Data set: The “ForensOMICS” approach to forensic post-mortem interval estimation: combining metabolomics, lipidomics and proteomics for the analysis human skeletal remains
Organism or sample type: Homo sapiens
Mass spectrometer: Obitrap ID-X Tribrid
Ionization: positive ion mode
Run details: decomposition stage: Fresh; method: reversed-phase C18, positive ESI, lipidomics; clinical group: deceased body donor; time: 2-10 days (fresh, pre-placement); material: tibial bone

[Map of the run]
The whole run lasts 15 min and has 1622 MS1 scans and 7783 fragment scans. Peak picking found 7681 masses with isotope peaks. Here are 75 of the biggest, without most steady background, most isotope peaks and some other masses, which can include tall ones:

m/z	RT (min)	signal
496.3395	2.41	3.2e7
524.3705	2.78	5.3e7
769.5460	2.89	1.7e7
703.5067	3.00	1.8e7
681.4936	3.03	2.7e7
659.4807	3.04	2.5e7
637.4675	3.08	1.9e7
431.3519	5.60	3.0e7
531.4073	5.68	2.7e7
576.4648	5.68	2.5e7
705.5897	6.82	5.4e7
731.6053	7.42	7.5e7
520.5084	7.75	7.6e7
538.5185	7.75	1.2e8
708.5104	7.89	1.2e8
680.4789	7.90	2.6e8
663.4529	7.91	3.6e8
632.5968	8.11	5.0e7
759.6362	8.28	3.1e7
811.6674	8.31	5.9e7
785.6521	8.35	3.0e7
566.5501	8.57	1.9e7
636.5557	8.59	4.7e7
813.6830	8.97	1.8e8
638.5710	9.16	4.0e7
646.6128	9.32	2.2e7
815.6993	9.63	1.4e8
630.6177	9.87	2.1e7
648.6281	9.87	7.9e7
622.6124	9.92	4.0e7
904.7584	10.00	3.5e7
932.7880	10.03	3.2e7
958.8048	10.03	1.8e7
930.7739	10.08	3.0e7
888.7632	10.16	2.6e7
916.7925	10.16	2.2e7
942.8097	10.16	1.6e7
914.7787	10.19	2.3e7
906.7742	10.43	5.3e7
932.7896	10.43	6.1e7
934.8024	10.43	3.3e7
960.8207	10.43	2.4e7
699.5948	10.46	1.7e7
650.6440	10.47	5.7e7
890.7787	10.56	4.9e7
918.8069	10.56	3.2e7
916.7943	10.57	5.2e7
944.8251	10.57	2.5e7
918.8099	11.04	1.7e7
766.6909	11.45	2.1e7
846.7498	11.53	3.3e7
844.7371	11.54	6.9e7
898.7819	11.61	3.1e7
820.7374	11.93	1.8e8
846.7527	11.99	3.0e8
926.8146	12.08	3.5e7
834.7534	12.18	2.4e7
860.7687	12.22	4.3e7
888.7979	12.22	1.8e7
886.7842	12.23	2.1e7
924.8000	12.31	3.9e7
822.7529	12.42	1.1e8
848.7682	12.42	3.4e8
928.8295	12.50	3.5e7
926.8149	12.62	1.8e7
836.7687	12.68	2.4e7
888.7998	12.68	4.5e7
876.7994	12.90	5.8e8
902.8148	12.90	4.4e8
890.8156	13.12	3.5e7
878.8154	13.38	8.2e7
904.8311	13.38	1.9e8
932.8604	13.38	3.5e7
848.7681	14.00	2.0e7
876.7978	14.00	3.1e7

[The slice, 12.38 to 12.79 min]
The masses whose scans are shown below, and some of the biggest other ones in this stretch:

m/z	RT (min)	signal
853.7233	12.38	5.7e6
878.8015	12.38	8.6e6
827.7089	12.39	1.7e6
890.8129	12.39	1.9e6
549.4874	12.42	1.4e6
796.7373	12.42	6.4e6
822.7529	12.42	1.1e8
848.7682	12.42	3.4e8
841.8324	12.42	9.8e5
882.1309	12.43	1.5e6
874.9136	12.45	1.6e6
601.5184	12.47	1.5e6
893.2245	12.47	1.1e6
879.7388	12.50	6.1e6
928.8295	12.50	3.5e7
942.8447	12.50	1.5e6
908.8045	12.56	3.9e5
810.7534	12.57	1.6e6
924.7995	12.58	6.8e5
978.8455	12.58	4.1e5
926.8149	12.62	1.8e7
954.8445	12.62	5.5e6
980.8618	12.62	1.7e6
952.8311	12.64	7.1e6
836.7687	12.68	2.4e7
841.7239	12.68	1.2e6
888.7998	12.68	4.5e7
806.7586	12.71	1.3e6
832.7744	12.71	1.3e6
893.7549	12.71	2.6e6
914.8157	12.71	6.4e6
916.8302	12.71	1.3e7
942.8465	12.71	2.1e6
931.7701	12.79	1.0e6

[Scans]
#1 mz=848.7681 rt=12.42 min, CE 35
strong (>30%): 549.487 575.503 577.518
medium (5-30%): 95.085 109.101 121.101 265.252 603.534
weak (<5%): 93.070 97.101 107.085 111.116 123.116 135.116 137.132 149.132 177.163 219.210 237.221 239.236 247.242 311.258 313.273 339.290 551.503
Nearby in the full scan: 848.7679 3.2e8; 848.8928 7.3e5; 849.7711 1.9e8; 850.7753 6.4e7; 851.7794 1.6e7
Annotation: [M+NH4]+ of TG 50:2, C53H98O6 (rule-based lipid annotation). Sum composition; the individual chains are not resolved.
Peak assignments: 95.085 C7H11+ | 97.101 C7H13+ | 109.101 C8H13+ | 121.101 C9H13+ | 135.116 C10H15+ | 237.221 C16H29O+ | 265.252 C18H33O+ | 549.487 C35H65O4+ | 575.503 C37H67O4+ | 577.518 C37H69O4+ | 603.534 C39H71O4+

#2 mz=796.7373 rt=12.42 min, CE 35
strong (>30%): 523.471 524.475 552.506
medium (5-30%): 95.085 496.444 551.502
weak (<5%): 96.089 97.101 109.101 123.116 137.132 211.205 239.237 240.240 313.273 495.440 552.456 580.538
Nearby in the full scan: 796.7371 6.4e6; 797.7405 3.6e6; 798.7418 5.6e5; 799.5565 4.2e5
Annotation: Lipid: TG 46:0 (C49H94O6, [M+NH4]+). Only the total of carbons and double bonds is known.
Peak assignments: 95.085 C7H11+ | 109.101 C8H13+ | 523.471 C33H63O4+ | 551.502 C35H67O4+

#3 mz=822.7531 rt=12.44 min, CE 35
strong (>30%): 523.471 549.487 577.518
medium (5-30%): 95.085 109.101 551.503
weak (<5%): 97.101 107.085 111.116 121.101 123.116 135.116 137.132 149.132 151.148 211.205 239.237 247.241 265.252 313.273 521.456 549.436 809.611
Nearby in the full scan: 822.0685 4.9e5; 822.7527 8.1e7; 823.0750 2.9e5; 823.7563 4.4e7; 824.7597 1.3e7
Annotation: [M+NH4]+ of TG 48:1, C51H96O6 (rule-based lipid annotation).
Peak assignments: 95.085 C7H11+ | 109.101 C8H13+ | 123.116 C9H15+ | 135.116 C10H15+ | 523.471 C33H63O4+ | 549.487 C35H65O4+ | 551.503 C35H67O4+ | 577.518 C37H69O4+

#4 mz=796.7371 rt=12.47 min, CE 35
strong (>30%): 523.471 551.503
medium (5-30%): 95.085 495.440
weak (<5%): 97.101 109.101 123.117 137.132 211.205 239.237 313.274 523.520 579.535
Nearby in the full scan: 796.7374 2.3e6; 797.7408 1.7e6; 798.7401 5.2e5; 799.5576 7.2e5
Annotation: Lipid: TG 46:0 (C49H94O6, [M+NH4]+).
Peak assignments: 95.085 C7H11+ | 495.440 C31H59O4+ | 523.471 C33H63O4+ | 551.503 C35H67O4+ | 579.535 C37H71O4+

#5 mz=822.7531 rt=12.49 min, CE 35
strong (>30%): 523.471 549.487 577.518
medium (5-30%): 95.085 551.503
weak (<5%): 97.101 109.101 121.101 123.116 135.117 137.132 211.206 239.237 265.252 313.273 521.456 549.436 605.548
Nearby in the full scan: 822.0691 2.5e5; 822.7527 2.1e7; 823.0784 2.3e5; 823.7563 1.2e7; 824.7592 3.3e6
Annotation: [M+NH4]+ of TG 48:1, C51H96O6 (rule-based lipid annotation).
Peak assignments: 95.085 C7H11+ | 109.101 C8H13+ | 521.456 C33H61O4+ | 523.471 C33H63O4+ | 549.487 C35H65O4+ | 551.503 C35H67O4+ | 577.518 C37H69O4+

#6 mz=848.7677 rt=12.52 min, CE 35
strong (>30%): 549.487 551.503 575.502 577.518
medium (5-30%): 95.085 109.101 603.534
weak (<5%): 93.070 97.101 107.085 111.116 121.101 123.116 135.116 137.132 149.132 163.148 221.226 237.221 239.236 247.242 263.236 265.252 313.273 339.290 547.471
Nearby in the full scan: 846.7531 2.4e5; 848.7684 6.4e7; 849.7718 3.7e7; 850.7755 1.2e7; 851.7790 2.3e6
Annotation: [M+NH4]+ of TG 50:2, C53H98O6 (rule-based lipid annotation).
Peak assignments: 95.085 C7H11+ | 109.101 C8H13+ | 121.101 C9H13+ | 123.116 C9H15+ | 549.487 C35H65O4+ | 551.503 C35H67O4+ | 575.502 C37H67O4+ | 577.518 C37H69O4+ | 603.534 C39H71O4+

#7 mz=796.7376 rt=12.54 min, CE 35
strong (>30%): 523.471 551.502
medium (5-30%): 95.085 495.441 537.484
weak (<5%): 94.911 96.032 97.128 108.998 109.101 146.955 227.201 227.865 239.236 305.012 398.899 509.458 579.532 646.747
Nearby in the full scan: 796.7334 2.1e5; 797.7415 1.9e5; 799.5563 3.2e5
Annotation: triacylglycerol; TG 46:0; C49H94O6; [M+NH4]+. Only the total of carbons and double bonds is known.
Peak assignments: 95.085 C7H11+ | 109.101 C8H13+ | 495.441 C31H59O4+ | 523.471 C33H63O4+ | 537.484 C34H65O4+ | 551.502 C35H67O4+ | 579.532 C37H71O4+

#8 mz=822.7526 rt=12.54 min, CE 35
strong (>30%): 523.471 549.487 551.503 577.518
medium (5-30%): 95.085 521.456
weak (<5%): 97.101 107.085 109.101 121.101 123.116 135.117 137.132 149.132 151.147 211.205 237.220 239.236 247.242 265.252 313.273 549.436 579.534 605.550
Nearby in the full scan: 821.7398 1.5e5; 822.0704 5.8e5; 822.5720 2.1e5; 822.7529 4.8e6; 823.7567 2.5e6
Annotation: Level 3: TG 48:1 | C51H96O6 | [M+NH4]+. Sum composition; the individual chains are not resolved.
Peak assignments: 95.085 C7H11+ | 109.101 C8H13+ | 521.456 C33H61O4+ | 523.471 C33H63O4+ | 549.487 C35H65O4+ | 551.503 C35H67O4+ | 577.518 C37H69O4+

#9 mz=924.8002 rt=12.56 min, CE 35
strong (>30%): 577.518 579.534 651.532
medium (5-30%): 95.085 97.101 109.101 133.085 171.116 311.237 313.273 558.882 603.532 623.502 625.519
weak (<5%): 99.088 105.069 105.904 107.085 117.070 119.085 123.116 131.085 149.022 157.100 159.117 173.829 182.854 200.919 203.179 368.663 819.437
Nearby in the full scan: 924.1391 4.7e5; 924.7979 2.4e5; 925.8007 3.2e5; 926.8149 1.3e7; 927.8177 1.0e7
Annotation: Best ion formula, uncertain: C59H106NO6+.
Peak assignments: 95.085 C7H11+ | 97.101 C7H13+ | 105.069 C8H9+ | 109.101 C8H13+ | 131.085 C10H11+ | 157.100 C12H13+ | 159.117 C12H15+ | 171.116 C13H15+ | 203.179 C15H23+ | 311.237 C22H31O+ | 313.273 C19H37O3+ | 577.518 C37H69O4+ | 579.534 C37H71O4+ | 603.532 C39H71O4+ | 623.502 C41H67O4+ | 625.519 C41H69O4+ | 651.532 C43H71O4+

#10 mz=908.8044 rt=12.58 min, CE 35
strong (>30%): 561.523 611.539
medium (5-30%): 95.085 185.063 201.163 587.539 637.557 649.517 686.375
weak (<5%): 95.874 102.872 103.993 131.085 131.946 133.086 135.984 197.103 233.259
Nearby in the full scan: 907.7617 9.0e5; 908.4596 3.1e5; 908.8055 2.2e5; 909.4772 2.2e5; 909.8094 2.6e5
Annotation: C59H106NO5+; most likely C59H102O5 as [M+NH4]+. No structure assigned. Class: Glycerolipids.
Peak assignments: 95.085 C7H11+ | 131.085 C10H11+ | 201.163 C15H21+ | 561.523 C37H69O3+ | 587.539 C39H71O3+ | 611.539 C41H71O3+

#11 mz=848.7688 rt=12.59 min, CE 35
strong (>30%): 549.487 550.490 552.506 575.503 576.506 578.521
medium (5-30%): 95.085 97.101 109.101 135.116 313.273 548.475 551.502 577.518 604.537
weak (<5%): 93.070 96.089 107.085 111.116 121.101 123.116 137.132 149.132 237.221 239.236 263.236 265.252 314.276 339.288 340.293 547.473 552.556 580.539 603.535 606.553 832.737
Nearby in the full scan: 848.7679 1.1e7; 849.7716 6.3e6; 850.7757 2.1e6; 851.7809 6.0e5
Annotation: triacylglycerol; TG 50:2; C53H98O6; [M+NH4]+. Only the total of carbons and double bonds is known.
Peak assignments: 95.085 C7H11+ | 97.101 C7H13+ | 109.101 C8H13+ | 121.101 C9H13+ | 135.116 C10H15+ | 313.273 C19H37O3+ | 549.487 C35H65O4+ | 551.502 C35H67O4+ | 575.503 C37H67O4+ | 577.518 C37H69O4+ | 603.535 C39H71O4+

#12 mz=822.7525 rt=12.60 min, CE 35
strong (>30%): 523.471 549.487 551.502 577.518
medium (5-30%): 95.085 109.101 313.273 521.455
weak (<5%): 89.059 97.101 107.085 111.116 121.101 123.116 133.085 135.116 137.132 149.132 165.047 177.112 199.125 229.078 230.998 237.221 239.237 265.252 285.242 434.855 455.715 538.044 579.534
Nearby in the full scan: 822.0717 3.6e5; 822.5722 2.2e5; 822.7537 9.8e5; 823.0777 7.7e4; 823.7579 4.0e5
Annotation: Lipid: TG 48:1 (C51H96O6, [M+NH4]+).
Peak assignments: 95.085 C7H11+ | 109.101 C8H13+ | 313.273 C19H37O3+ | 521.455 C33H61O4+ | 523.471 C33H63O4+ | 549.487 C35H65O4+ | 551.502 C35H67O4+ | 577.518 C37H69O4+

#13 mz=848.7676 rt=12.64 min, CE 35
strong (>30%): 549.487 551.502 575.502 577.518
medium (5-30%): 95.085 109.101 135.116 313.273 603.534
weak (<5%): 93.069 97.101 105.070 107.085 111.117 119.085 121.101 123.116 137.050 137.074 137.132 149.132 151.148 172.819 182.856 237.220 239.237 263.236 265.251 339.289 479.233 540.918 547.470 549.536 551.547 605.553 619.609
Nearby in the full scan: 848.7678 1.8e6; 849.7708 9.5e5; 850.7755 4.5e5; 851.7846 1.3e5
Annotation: [M+NH4]+ of TG 50:2, C53H98O6 (rule-based lipid annotation).
Peak assignments: 95.085 C7H11+ | 97.101 C7H13+ | 109.101 C8H13+ | 121.101 C9H13+ | 135.116 C10H15+ | 313.273 C19H37O3+ | 549.487 C35H65O4+ | 551.502 C35H67O4+ | 575.502 C37H67O4+ | 577.518 C37H69O4+ | 603.534 C39H71O4+

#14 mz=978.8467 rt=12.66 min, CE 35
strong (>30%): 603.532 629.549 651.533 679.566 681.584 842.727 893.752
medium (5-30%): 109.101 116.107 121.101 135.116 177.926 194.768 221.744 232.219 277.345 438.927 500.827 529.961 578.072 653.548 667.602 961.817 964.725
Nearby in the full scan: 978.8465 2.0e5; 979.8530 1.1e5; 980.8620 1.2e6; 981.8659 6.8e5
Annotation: Composition C63H112NO6+; not identified further.
Peak assignments: 109.101 C8H13+ | 121.101 C9H13+ | 135.116 C10H15+ | 603.532 C39H71O4+ | 629.549 C41H73O4+ | 651.533 C43H71O4+ | 653.548 C43H73O4+ | 667.602 C45H79O3+ | 679.566 C45H75O4+ | 961.817 C63H109O6+ loss of NH3

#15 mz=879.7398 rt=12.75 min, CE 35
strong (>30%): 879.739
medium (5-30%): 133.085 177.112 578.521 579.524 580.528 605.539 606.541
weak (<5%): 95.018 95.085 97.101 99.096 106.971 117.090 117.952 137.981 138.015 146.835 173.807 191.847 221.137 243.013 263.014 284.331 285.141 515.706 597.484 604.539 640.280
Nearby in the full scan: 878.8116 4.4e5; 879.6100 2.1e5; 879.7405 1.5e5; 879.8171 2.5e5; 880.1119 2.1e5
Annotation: Composition C55H100NaO6+; not identified further. This scan alone may not settle the call. The spectrum may be mixed.

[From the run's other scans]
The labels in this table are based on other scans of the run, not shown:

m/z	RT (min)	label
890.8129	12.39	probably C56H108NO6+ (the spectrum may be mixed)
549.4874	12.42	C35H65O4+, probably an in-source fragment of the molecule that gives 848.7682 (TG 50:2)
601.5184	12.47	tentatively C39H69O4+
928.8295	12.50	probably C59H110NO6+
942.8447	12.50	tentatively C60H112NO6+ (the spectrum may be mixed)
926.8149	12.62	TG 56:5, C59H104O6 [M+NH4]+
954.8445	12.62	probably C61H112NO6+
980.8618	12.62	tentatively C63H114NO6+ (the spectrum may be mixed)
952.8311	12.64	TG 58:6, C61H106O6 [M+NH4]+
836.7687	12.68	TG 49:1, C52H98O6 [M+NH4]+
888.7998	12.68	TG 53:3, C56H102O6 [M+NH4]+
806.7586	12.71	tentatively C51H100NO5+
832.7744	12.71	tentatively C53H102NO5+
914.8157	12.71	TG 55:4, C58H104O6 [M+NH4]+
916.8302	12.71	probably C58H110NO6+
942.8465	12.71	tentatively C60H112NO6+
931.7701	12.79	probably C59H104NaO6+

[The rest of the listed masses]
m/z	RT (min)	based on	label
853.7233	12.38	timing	probably [M+Na]+ of the molecule that gives 848.7682 (TG 50:2)
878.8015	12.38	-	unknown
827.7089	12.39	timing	probably [M+Na]+ of the molecule that gives 822.7529 (TG 48:1)
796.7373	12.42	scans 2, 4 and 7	TG 46:0, C49H94O6 [M+NH4]+
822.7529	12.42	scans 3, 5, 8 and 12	TG 48:1, C51H96O6 [M+NH4]+
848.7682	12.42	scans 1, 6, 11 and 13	TG 50:2, C53H98O6 [M+NH4]+
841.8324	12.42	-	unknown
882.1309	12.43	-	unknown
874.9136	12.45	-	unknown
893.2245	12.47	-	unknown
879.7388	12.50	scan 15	probably C55H100NaO6+ (the spectrum may be mixed)
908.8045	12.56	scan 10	probably C59H102O5 [M+NH4]+
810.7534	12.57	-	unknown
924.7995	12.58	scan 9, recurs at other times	tentatively C59H106NO6+ (perhaps background, or a peak's tail)
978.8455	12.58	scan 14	C63H112NO6+
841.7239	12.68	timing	probably [M+Na]+ of the molecule that gives 836.7687 (TG 49:1)
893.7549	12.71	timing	probably [M+Na]+ of the molecule that gives 888.7998 (TG 53:3)

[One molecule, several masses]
- At 12.42 min, 3 masses probably come from one molecule, TG 50:2 (C53H98O6): 848.7682 [M+NH4]+, 853.7233 [M+Na]+ and 549.4874 fragment.
- At 12.42 min, 2 masses probably come from one molecule, TG 48:1 (C51H96O6): 822.7529 [M+NH4]+ and 827.7089 [M+Na]+.
- At 12.68 min, 2 masses probably come from one molecule, TG 53:3 (C56H102O6): 888.7998 [M+NH4]+ and 893.7549 [M+Na]+.
- At 12.68 min, 2 masses probably come from one molecule, TG 49:1 (C52H98O6): 836.7687 [M+NH4]+ and 841.7239 [M+Na]+.